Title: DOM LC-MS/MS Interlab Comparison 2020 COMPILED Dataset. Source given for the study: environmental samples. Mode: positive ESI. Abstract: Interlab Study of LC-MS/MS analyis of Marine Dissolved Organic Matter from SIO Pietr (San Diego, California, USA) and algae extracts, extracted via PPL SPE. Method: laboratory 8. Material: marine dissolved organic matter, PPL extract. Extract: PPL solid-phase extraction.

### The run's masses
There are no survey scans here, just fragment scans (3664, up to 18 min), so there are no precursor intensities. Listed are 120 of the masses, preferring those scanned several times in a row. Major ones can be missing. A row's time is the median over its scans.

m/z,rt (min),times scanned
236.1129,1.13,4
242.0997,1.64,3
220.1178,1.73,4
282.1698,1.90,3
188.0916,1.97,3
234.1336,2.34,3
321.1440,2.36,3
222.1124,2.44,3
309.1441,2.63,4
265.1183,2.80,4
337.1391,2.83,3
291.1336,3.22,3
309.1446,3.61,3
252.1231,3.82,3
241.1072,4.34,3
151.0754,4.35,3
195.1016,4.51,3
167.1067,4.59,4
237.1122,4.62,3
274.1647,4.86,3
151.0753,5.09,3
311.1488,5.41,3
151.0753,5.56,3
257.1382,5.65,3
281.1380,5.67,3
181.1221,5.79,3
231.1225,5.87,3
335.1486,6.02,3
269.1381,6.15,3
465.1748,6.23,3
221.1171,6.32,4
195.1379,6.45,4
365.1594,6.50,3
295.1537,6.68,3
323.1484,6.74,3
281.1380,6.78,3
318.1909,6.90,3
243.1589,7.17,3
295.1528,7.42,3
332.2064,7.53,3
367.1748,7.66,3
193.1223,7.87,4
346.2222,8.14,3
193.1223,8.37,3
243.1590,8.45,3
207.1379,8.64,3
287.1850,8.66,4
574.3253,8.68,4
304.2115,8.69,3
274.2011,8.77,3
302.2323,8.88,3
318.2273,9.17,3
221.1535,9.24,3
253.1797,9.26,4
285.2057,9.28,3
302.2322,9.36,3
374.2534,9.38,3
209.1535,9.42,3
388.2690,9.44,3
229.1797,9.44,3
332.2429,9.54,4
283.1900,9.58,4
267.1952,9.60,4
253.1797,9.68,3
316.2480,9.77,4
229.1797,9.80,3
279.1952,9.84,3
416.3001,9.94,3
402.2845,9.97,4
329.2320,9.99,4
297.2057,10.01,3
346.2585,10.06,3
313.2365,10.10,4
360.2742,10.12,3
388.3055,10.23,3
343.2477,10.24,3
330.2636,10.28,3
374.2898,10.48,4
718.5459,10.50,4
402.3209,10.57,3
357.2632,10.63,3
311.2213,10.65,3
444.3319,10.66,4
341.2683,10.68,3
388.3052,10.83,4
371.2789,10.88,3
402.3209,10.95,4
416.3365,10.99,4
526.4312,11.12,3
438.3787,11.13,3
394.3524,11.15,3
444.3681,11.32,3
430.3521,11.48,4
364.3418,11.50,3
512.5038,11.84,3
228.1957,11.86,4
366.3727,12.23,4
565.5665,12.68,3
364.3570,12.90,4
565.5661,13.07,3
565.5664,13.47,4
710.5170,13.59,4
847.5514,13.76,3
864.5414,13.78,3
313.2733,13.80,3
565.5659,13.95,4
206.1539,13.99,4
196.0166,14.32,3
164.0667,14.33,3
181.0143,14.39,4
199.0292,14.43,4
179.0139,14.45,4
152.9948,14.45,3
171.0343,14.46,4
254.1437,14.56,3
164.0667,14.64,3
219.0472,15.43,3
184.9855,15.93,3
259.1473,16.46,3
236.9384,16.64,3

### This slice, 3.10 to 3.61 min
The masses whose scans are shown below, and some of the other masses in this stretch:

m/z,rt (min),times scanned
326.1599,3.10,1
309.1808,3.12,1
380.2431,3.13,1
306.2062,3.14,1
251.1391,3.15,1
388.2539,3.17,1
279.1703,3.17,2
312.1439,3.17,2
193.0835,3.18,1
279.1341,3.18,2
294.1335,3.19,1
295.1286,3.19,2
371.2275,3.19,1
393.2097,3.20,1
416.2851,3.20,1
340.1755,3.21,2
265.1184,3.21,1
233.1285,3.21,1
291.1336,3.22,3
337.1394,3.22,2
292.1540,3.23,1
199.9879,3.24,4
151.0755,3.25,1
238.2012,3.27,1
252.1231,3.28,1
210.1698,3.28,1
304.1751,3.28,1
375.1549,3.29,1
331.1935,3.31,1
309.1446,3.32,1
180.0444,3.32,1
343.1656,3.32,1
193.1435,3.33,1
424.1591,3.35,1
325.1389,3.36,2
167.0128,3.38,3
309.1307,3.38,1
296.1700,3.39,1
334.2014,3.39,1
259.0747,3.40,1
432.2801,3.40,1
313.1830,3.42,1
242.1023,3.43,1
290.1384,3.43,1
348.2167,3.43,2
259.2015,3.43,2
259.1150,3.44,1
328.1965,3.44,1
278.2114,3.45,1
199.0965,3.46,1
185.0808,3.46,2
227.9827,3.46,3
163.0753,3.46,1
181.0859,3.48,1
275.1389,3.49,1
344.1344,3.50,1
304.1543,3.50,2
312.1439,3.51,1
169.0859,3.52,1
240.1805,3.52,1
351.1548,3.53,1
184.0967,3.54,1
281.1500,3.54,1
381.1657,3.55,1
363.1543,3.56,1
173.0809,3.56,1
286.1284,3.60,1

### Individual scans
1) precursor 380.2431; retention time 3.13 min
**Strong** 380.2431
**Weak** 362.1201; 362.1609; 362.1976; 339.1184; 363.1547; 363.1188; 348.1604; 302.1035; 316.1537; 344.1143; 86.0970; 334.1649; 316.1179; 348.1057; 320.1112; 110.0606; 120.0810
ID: By mass alone: 120.0810 C8H10N+, 110.0606 C6H8NO+, 86.0970 C5H12N+. Possible markers: 120.0810 (phenylalanine immonium), 86.0970 (leucine or isoleucine immonium). Formula: undetermined. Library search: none.

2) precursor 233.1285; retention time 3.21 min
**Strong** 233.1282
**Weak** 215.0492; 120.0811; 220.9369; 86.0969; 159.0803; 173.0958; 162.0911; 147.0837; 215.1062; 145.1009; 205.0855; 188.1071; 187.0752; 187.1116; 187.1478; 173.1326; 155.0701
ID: Composition C13H17N2O2+; not identified further. A better scan would help confirm this.
Annotated peaks:
m/z 233.1282 C13H17N2O2+ precursor
m/z 188.1071 C12H14NO+ (CH3NO lost)
m/z 187.0752 C12H11O2+ (CH6N2 lost)
m/z 173.0958 C12H13O+ (CH4N2O lost)
m/z 162.0911 C10H12NO+ (C3H5NO lost)
m/z 159.0803 C11H11O+ (C2H6N2O lost)
m/z 145.1009 C11H13+ (C2H4N2O2 lost)
m/z 120.0811 C8H10N+ (C5H7NO2 lost)
m/z 86.0969 C5H12N+ (C8H5NO2 lost)

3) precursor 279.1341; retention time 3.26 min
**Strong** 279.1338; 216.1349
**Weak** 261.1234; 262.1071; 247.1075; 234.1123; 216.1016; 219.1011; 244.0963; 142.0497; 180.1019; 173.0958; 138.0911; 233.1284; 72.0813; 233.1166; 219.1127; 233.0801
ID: Ion C14H19N2O4+, likely [M+H]+ of C14H18N2O4; structure open. A better scan would help confirm this.
Annotated peaks:
m/z 279.1338 C14H19N2O4+ precursor
m/z 262.1071 C14H16NO4+ (NH3 lost)
m/z 261.1234 C14H17N2O3+ (H2O lost)
m/z 247.1075 C13H15N2O3+ (CH4O lost)
m/z 234.1123 C13H16NO3+ (CH3NO lost)
m/z 233.1284 C13H17N2O2+ (CH2O2 lost)
m/z 219.1127 C12H15N2O2+ (C2H4O2 lost)
m/z 219.1011 C13H15O3+ (CH4N2O lost)
m/z 216.1016 C13H14NO2+ (CH5NO2 lost)
m/z 180.1019 C10H14NO2+ (C4H5NO2 lost)
m/z 173.0958 C12H13O+ (C2H6N2O3 lost)
m/z 142.0497 C6H8NO3+ (C8H11NO lost)
m/z 138.0911 C8H12NO+ (C6H7NO3 lost)
m/z 72.0813 C4H10N+

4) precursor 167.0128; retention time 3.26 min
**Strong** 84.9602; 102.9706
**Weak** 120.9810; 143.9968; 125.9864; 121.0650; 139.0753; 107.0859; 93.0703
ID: Likely inorganic or metal-containing ion.

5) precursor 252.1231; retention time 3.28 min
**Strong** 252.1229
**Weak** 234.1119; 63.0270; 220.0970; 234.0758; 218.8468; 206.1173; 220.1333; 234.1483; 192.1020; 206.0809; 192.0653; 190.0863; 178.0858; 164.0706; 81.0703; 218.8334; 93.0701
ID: Composition C13H18NO4+; not identified further.

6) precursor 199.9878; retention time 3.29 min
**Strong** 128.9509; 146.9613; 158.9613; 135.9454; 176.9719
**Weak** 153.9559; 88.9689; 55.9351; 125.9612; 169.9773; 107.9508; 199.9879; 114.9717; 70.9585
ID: Likely inorganic or metal-containing ion.

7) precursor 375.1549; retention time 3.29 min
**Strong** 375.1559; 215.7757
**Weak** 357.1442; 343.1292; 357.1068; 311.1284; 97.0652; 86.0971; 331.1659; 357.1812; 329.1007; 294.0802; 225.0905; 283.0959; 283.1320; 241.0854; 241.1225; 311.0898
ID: Neutral losses: H2O to 357.1442, CH4O to 343.1292. By mass alone: 97.0652 C6H9O+, 86.0971 C5H12N+. Formula: undetermined. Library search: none.

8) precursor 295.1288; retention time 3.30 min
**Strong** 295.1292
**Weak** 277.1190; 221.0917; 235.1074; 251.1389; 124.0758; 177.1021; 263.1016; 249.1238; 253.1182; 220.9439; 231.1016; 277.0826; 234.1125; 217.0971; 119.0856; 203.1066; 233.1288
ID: Ion C14H19N2O5+, likely [M+H]+ of C14H18N2O5; structure open.
Annotated peaks:
m/z 295.1292 C14H19N2O5+ precursor
m/z 277.1190 C14H17N2O4+ (H2O lost)
m/z 253.1182 C12H17N2O4+ (C2H2O lost)
m/z 251.1389 C13H19N2O3+ (CO2 lost)
m/z 249.1238 C13H17N2O3+ (CH2O2 lost)
m/z 235.1074 C12H15N2O3+ (C2H4O2 lost)
m/z 234.1125 C13H16NO3+ (CH3NO2 lost)
m/z 233.1288 C13H17N2O2+ (CH2O3 lost)
m/z 221.0917 C11H13N2O3+ (C3H6O2 lost)
m/z 217.0971 C12H13N2O2+ (C2H6O3 lost)
m/z 203.1066 C13H15O2+ (CH4N2O3 lost)
m/z 177.1021 C10H13N2O+ (C4H6O4 lost)
m/z 124.0758 C7H10NO+ (C7H9NO4 lost)
m/z 119.0856 C9H11+ (C5H8N2O5 lost)

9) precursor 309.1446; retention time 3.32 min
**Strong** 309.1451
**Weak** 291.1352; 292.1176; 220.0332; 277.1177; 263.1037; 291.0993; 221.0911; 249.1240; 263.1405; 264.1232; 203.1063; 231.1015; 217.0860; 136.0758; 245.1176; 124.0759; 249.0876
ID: Composition C15H21N2O5+; not identified further. A better scan would help confirm this.
Annotated peaks:
m/z 309.1451 C15H21N2O5+ precursor
m/z 292.1176 C15H18NO5+ (NH3 lost)
m/z 291.1352 C15H19N2O4+ (H2O lost)
m/z 264.1232 C14H18NO4+ (CH3NO lost)
m/z 263.1405 C14H19N2O3+ (CH2O2 lost)
m/z 263.1037 C13H15N2O4+ (C2H6O lost)
m/z 249.1240 C13H17N2O3+ (C2H4O2 lost)
m/z 249.0876 C12H13N2O4+ (C3H8O lost)
m/z 231.1015 C14H15O3+ (CH6N2O2 lost)
m/z 217.0860 C13H13O3+ (C2H8N2O2 lost)
m/z 203.1063 C13H15O2+ (C2H6N2O3 lost)
m/z 136.0758 C8H10NO+ (C7H11NO4 lost)
m/z 124.0759 C7H10NO+ (C8H11NO4 lost)

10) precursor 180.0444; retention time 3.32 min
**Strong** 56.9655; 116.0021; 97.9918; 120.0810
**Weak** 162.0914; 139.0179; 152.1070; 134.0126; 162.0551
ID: Probably not a sample metabolite as such: calcium adduct ion, CaC6H10N3O+.

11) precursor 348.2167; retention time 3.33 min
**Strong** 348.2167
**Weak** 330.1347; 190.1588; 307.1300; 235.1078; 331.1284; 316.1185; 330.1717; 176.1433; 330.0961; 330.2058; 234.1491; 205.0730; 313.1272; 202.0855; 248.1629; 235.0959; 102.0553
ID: Tentative composition C20H30NO4+. A better scan would help confirm this.

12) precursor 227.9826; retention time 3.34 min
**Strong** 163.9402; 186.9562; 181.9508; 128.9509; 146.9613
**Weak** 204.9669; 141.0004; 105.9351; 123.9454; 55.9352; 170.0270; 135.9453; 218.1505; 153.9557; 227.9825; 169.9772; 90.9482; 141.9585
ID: Likely inorganic or metal-containing ion.

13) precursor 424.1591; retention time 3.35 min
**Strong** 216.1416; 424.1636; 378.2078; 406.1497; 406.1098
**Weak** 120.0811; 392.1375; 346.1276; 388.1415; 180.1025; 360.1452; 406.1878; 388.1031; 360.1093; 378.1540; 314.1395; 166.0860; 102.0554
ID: Neutral losses: H2O to 406.1497, CH2O2 + H2O to 360.1452. By mass alone: 120.0811 C8H10N+, 102.0554 C4H8NO2+. Possible markers: 120.0811 (phenylalanine immonium). Formula: undetermined. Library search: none.

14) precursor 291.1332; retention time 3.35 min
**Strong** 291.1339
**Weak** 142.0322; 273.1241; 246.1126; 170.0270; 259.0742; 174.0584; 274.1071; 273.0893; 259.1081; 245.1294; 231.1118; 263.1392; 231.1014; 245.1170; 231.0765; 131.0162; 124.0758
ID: Tentative composition C15H19N2O4+.

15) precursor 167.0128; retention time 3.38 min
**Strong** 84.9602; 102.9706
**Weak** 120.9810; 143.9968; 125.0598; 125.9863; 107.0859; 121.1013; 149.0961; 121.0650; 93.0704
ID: Likely inorganic or metal-containing ion.

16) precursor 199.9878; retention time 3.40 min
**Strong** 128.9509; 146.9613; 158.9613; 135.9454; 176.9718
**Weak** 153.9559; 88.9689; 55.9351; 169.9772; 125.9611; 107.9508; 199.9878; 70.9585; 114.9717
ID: Likely inorganic or metal-containing ion.

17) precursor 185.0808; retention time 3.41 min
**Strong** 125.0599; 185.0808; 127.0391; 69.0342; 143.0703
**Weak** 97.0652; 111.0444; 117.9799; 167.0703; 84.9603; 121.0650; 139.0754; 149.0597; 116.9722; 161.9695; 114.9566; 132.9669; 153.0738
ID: Ion C9H13O4+, likely [M+H]+ of C9H12O4; structure open.
Annotated peaks:
m/z 185.0808 C9H13O4+ precursor
m/z 167.0703 C9H11O3+ (H2O lost)
m/z 149.0597 C9H9O2+ (2 H2O lost)
m/z 143.0703 C7H11O3+ (C2H2O lost)
m/z 139.0754 C8H11O2+ (CH2O2 lost)
m/z 127.0391 C6H7O3+ (C3H6O lost)
m/z 125.0599 C7H9O2+ (C2H4O2 lost)
m/z 121.0650 C8H9O+ (CH2O2 + H2O lost)
m/z 111.0444 C6H7O2+ (C3H6O2 lost)
m/z 97.0652 C6H9O+ (C3H4O3 lost)
m/z 69.0342 C4H5O+ (C5H8O3 lost)

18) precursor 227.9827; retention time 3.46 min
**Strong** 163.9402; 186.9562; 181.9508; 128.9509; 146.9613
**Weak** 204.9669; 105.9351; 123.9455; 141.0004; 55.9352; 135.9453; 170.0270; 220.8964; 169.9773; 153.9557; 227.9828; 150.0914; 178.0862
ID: Likely inorganic or metal-containing ion.

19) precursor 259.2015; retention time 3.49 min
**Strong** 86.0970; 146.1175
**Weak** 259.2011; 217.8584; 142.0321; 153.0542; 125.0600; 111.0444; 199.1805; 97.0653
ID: Likely Leu-leu-ome, COC(=O)C(CC(C)C)NC(=O)C(N)CC(C)C or a close isomer (C13H26N2O3, [M+H]+). Class: Carboxylic acids and derivatives.
Annotated peaks:
m/z 259.2011 C13H27N2O3+ precursor
m/z 199.1805 C11H23N2O+ (C2H4O2 lost)
m/z 146.1175 C7H16NO2+ (C6H11NO lost)
m/z 125.0600 C7H9O2+
m/z 111.0444 C6H7O2+
m/z 97.0653 C6H9O+ (C7H18N2O2 lost)
m/z 86.0970 C5H12N+ (C8H15NO3 lost)
Chance of each structure for C13H26N2O3 [M+H]+:
0.25 Leu-leu-ome, COC(=O)C(CC(C)C)NC(=O)C(N)CC(C)C
0.75 something else

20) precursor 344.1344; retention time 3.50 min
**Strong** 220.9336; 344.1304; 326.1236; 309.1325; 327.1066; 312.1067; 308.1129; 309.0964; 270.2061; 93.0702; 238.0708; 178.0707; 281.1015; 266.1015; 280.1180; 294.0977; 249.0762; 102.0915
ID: Tentative composition C15H22NO8+. A better scan would help confirm this.

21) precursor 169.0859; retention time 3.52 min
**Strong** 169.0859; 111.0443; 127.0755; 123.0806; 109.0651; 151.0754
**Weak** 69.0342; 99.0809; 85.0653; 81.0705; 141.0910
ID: Composition C9H13O3+; not identified further.
Annotated peaks:
m/z 169.0859 C9H13O3+ precursor
m/z 151.0754 C9H11O2+ (H2O lost)
m/z 141.0910 C8H13O2+ (CO lost)
m/z 127.0755 C7H11O2+ (C2H2O lost)
m/z 123.0806 C8H11O+ (CH2O2 lost)
m/z 111.0443 C6H7O2+ (C3H6O lost)
m/z 109.0651 C7H9O+ (C2H4O2 lost)
m/z 99.0809 C6H11O+ (C3H2O2 lost)
m/z 85.0653 C5H9O+ (C4H4O2 lost)
m/z 81.0705 C6H9+ (C3H4O3 lost)
m/z 69.0342 C4H5O+ (C5H8O2 lost)

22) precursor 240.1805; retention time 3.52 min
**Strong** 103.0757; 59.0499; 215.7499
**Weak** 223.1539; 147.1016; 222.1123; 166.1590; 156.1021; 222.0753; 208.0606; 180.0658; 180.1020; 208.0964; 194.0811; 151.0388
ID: [M+NH4]+ of C10H22O5, probably Tetraglyme, COCCOCCOCCOCCOC. Class: Organooxygen compounds.
Annotated peaks:
m/z 223.1539 C10H23O5+ (NH3 lost)
m/z 156.1021 C8H14NO2+
m/z 147.1016 C7H15O3+ from *CCOCCOCCOC
m/z 103.0757 C5H11O2+ from *CCOCCOC
m/z 59.0499 C3H7O+
Chance of each structure for C10H22O5 [M+NH4]+:
0.88 Tetraglyme, COCCOCCOCCOCCOC
0.12 something else

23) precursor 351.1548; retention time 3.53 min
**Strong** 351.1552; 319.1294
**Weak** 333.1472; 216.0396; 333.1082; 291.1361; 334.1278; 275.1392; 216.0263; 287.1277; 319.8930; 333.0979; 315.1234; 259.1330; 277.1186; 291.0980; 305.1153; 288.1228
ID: Composition C17H23N2O6+; not identified further.
Annotated peaks:
m/z 351.1552 C17H23N2O6+ precursor
m/z 319.1294 C16H19N2O5+ (CH4O lost)
m/z 291.0980 C14H15N2O5+ (C3H8O lost)
m/z 288.1228 C16H18NO4+ (CH5NO2 lost)
m/z 277.1186 C14H17N2O4+ (C3H6O2 lost)
m/z 275.1392 C15H19N2O3+ (C2H4O3 lost)
m/z 259.1330 C16H19O3+ (CH4N2O3 lost)

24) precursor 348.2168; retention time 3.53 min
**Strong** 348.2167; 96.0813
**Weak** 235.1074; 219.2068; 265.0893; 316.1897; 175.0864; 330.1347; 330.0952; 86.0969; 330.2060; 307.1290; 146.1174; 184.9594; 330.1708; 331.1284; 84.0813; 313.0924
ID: Composition C20H30NO4+; not identified further.
Annotated peaks:
m/z 348.2167 C20H30NO4+ precursor
m/z 146.1174 C7H16NO2+
m/z 96.0813 C6H10N+
m/z 86.0969 C5H12N+
m/z 84.0813 C5H10N+

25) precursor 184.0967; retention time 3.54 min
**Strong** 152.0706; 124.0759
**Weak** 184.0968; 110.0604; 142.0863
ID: Composition C9H14NO3+; not identified further.
Annotated peaks:
m/z 184.0968 C9H14NO3+ precursor
m/z 152.0706 C8H10NO2+ (CH4O lost)
m/z 142.0863 C7H12NO2+ (C2H2O lost)
m/z 124.0759 C7H10NO+ (C2H4O2 lost)
m/z 110.0604 C6H8NO+ (C3H6O2 lost)

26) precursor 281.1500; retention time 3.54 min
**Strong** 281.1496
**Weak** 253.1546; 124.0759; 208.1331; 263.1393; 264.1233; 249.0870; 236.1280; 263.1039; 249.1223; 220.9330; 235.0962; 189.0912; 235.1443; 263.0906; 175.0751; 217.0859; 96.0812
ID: Composition C14H21N2O4+; not identified further.
Annotated peaks:
m/z 281.1496 C14H21N2O4+ precursor
m/z 264.1233 C14H18NO4+ (NH3 lost)
m/z 263.1393 C14H19N2O3+ (H2O lost)
m/z 253.1546 C13H21N2O3+ (CO lost)
m/z 236.1280 C13H18NO3+ (CH3NO lost)
m/z 235.1443 C13H19N2O2+ (CH2O2 lost)
m/z 235.0962 C13H15O4+ (CH6N2 lost)
m/z 217.0859 C13H13O3+
m/z 208.1331 C12H18NO2+ (C2H3NO2 lost)
m/z 189.0912 C12H13O2+ (C2H8N2O2 lost)
m/z 175.0751 C11H11O2+ (C3H10N2O2 lost)
m/z 124.0759 C7H10NO+ (C7H11NO3 lost)
m/z 96.0812 C6H10N+ (C8H11NO4 lost)

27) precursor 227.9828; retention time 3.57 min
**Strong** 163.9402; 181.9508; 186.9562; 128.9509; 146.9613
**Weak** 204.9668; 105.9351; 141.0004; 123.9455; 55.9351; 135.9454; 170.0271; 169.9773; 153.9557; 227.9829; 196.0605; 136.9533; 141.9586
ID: Likely inorganic or metal-containing ion.

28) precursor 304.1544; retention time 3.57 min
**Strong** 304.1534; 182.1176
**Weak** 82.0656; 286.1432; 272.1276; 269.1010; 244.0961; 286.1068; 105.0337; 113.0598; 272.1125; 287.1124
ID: Likely Cocaine, COC(=O)C1C(OC(=O)c2ccccc2)CC2CCC1N2C or a close isomer (C17H21NO4, [M+H]+). Class: Benzene and substituted derivatives.
Annotated peaks:
m/z 304.1534 C17H22NO4+ precursor
m/z 182.1176 C10H16NO2+ (C7H6O2 lost)
m/z 113.0598 C6H9O2+ (C11H13NO2 lost)
m/z 105.0337 C7H5O+ (C10H17NO3 lost)
m/z 82.0656 C5H8N+
Chance of each structure for C17H21NO4 [M+H]+:
0.41 Cocaine, COC(=O)C1C(OC(=O)c2ccccc2)CC2CCC1N2C
0.59 something else

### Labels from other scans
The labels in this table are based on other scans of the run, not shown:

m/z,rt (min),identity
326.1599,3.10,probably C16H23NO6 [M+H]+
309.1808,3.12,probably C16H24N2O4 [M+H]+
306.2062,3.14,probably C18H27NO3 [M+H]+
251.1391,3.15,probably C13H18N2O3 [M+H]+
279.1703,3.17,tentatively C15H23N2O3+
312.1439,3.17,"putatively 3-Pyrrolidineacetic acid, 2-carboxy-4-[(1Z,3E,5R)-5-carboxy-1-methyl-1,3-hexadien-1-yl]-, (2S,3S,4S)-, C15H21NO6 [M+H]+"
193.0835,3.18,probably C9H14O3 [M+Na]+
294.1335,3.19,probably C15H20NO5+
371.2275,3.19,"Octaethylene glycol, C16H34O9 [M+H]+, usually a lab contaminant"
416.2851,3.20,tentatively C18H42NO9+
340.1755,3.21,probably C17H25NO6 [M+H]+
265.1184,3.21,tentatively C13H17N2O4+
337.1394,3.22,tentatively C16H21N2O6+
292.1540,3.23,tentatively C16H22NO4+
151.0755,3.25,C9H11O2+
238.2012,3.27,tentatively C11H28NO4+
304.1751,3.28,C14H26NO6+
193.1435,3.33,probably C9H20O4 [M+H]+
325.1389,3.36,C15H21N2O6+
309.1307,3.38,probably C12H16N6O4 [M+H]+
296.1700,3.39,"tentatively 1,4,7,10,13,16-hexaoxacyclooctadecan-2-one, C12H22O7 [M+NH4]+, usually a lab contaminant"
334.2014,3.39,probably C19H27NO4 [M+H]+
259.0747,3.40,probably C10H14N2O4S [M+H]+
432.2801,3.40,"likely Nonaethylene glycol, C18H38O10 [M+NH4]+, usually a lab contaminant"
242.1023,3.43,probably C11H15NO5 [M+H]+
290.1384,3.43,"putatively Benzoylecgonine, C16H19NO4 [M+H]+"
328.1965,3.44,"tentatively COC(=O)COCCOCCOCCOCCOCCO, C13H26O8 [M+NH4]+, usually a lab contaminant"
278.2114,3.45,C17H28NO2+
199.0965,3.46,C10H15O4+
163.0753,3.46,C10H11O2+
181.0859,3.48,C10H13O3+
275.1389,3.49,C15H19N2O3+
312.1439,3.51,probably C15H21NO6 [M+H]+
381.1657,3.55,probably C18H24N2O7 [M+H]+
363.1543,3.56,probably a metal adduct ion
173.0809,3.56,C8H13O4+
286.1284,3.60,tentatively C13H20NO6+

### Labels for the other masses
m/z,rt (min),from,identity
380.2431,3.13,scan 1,unlabelled
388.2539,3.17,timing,"probably [M+NH4]+ of the molecule that gives 371.2275 (Octaethylene glycol), usually a lab contaminant"
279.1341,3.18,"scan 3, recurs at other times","probably C14H18N2O4 [M+H]+ (perhaps background, or a peak's tail)"
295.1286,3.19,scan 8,probably C14H18N2O5 [M+H]+
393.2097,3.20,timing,"probably [M+Na]+ of the molecule that gives 371.2275 (Octaethylene glycol), usually a lab contaminant"
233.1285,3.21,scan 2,probably C13H17N2O2+
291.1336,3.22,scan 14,tentatively C15H19N2O4+
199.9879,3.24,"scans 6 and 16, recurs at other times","probably an inorganic or metal-containing ion (perhaps background, or a peak's tail)"
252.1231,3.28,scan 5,probably C13H18NO4+
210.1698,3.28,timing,probably [M+NH4]+ of the molecule that gives 193.1435 (C9H20O4)
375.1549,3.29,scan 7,unlabelled
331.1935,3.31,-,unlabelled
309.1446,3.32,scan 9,probably C15H21N2O5+
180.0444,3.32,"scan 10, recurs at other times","probably a calcium adduct ion (perhaps background, or a peak's tail)"
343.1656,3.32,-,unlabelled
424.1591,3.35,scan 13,unlabelled
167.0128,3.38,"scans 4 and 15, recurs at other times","probably an inorganic or metal-containing ion (perhaps background, or a peak's tail)"
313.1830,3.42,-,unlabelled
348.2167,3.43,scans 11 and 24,tentatively C20H30NO4+
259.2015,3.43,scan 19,"likely Leu-leu-ome or an isomer, C13H26N2O3 [M+H]+"
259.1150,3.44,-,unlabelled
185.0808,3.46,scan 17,probably C9H12O4 [M+H]+
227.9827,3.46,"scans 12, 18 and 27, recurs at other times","probably an inorganic or metal-containing ion (perhaps background, or a peak's tail)"
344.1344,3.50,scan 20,tentatively C15H22NO8+
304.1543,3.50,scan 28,"likely Cocaine or an isomer, C17H21NO4 [M+H]+"
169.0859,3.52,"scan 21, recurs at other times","C9H13O3+ (perhaps background, or a peak's tail)"
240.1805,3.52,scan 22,"likely Tetraglyme, C10H22O5 [M+NH4]+, usually a lab contaminant"
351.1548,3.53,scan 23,C17H23N2O6+
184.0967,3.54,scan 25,C9H14NO3+
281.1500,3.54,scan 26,C14H21N2O4+

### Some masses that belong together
- At 3.19 min, 3 masses probably come from one molecule, Octaethylene glycol (C16H34O9), usually a lab contaminant: 371.2275 [M+H]+, 393.2097 [M+Na]+ and 388.2539 [M+NH4]+.
- At 3.33 min, 2 masses probably come from one molecule, C9H20O4: 193.1435 [M+H]+ and 210.1698 [M+NH4]+.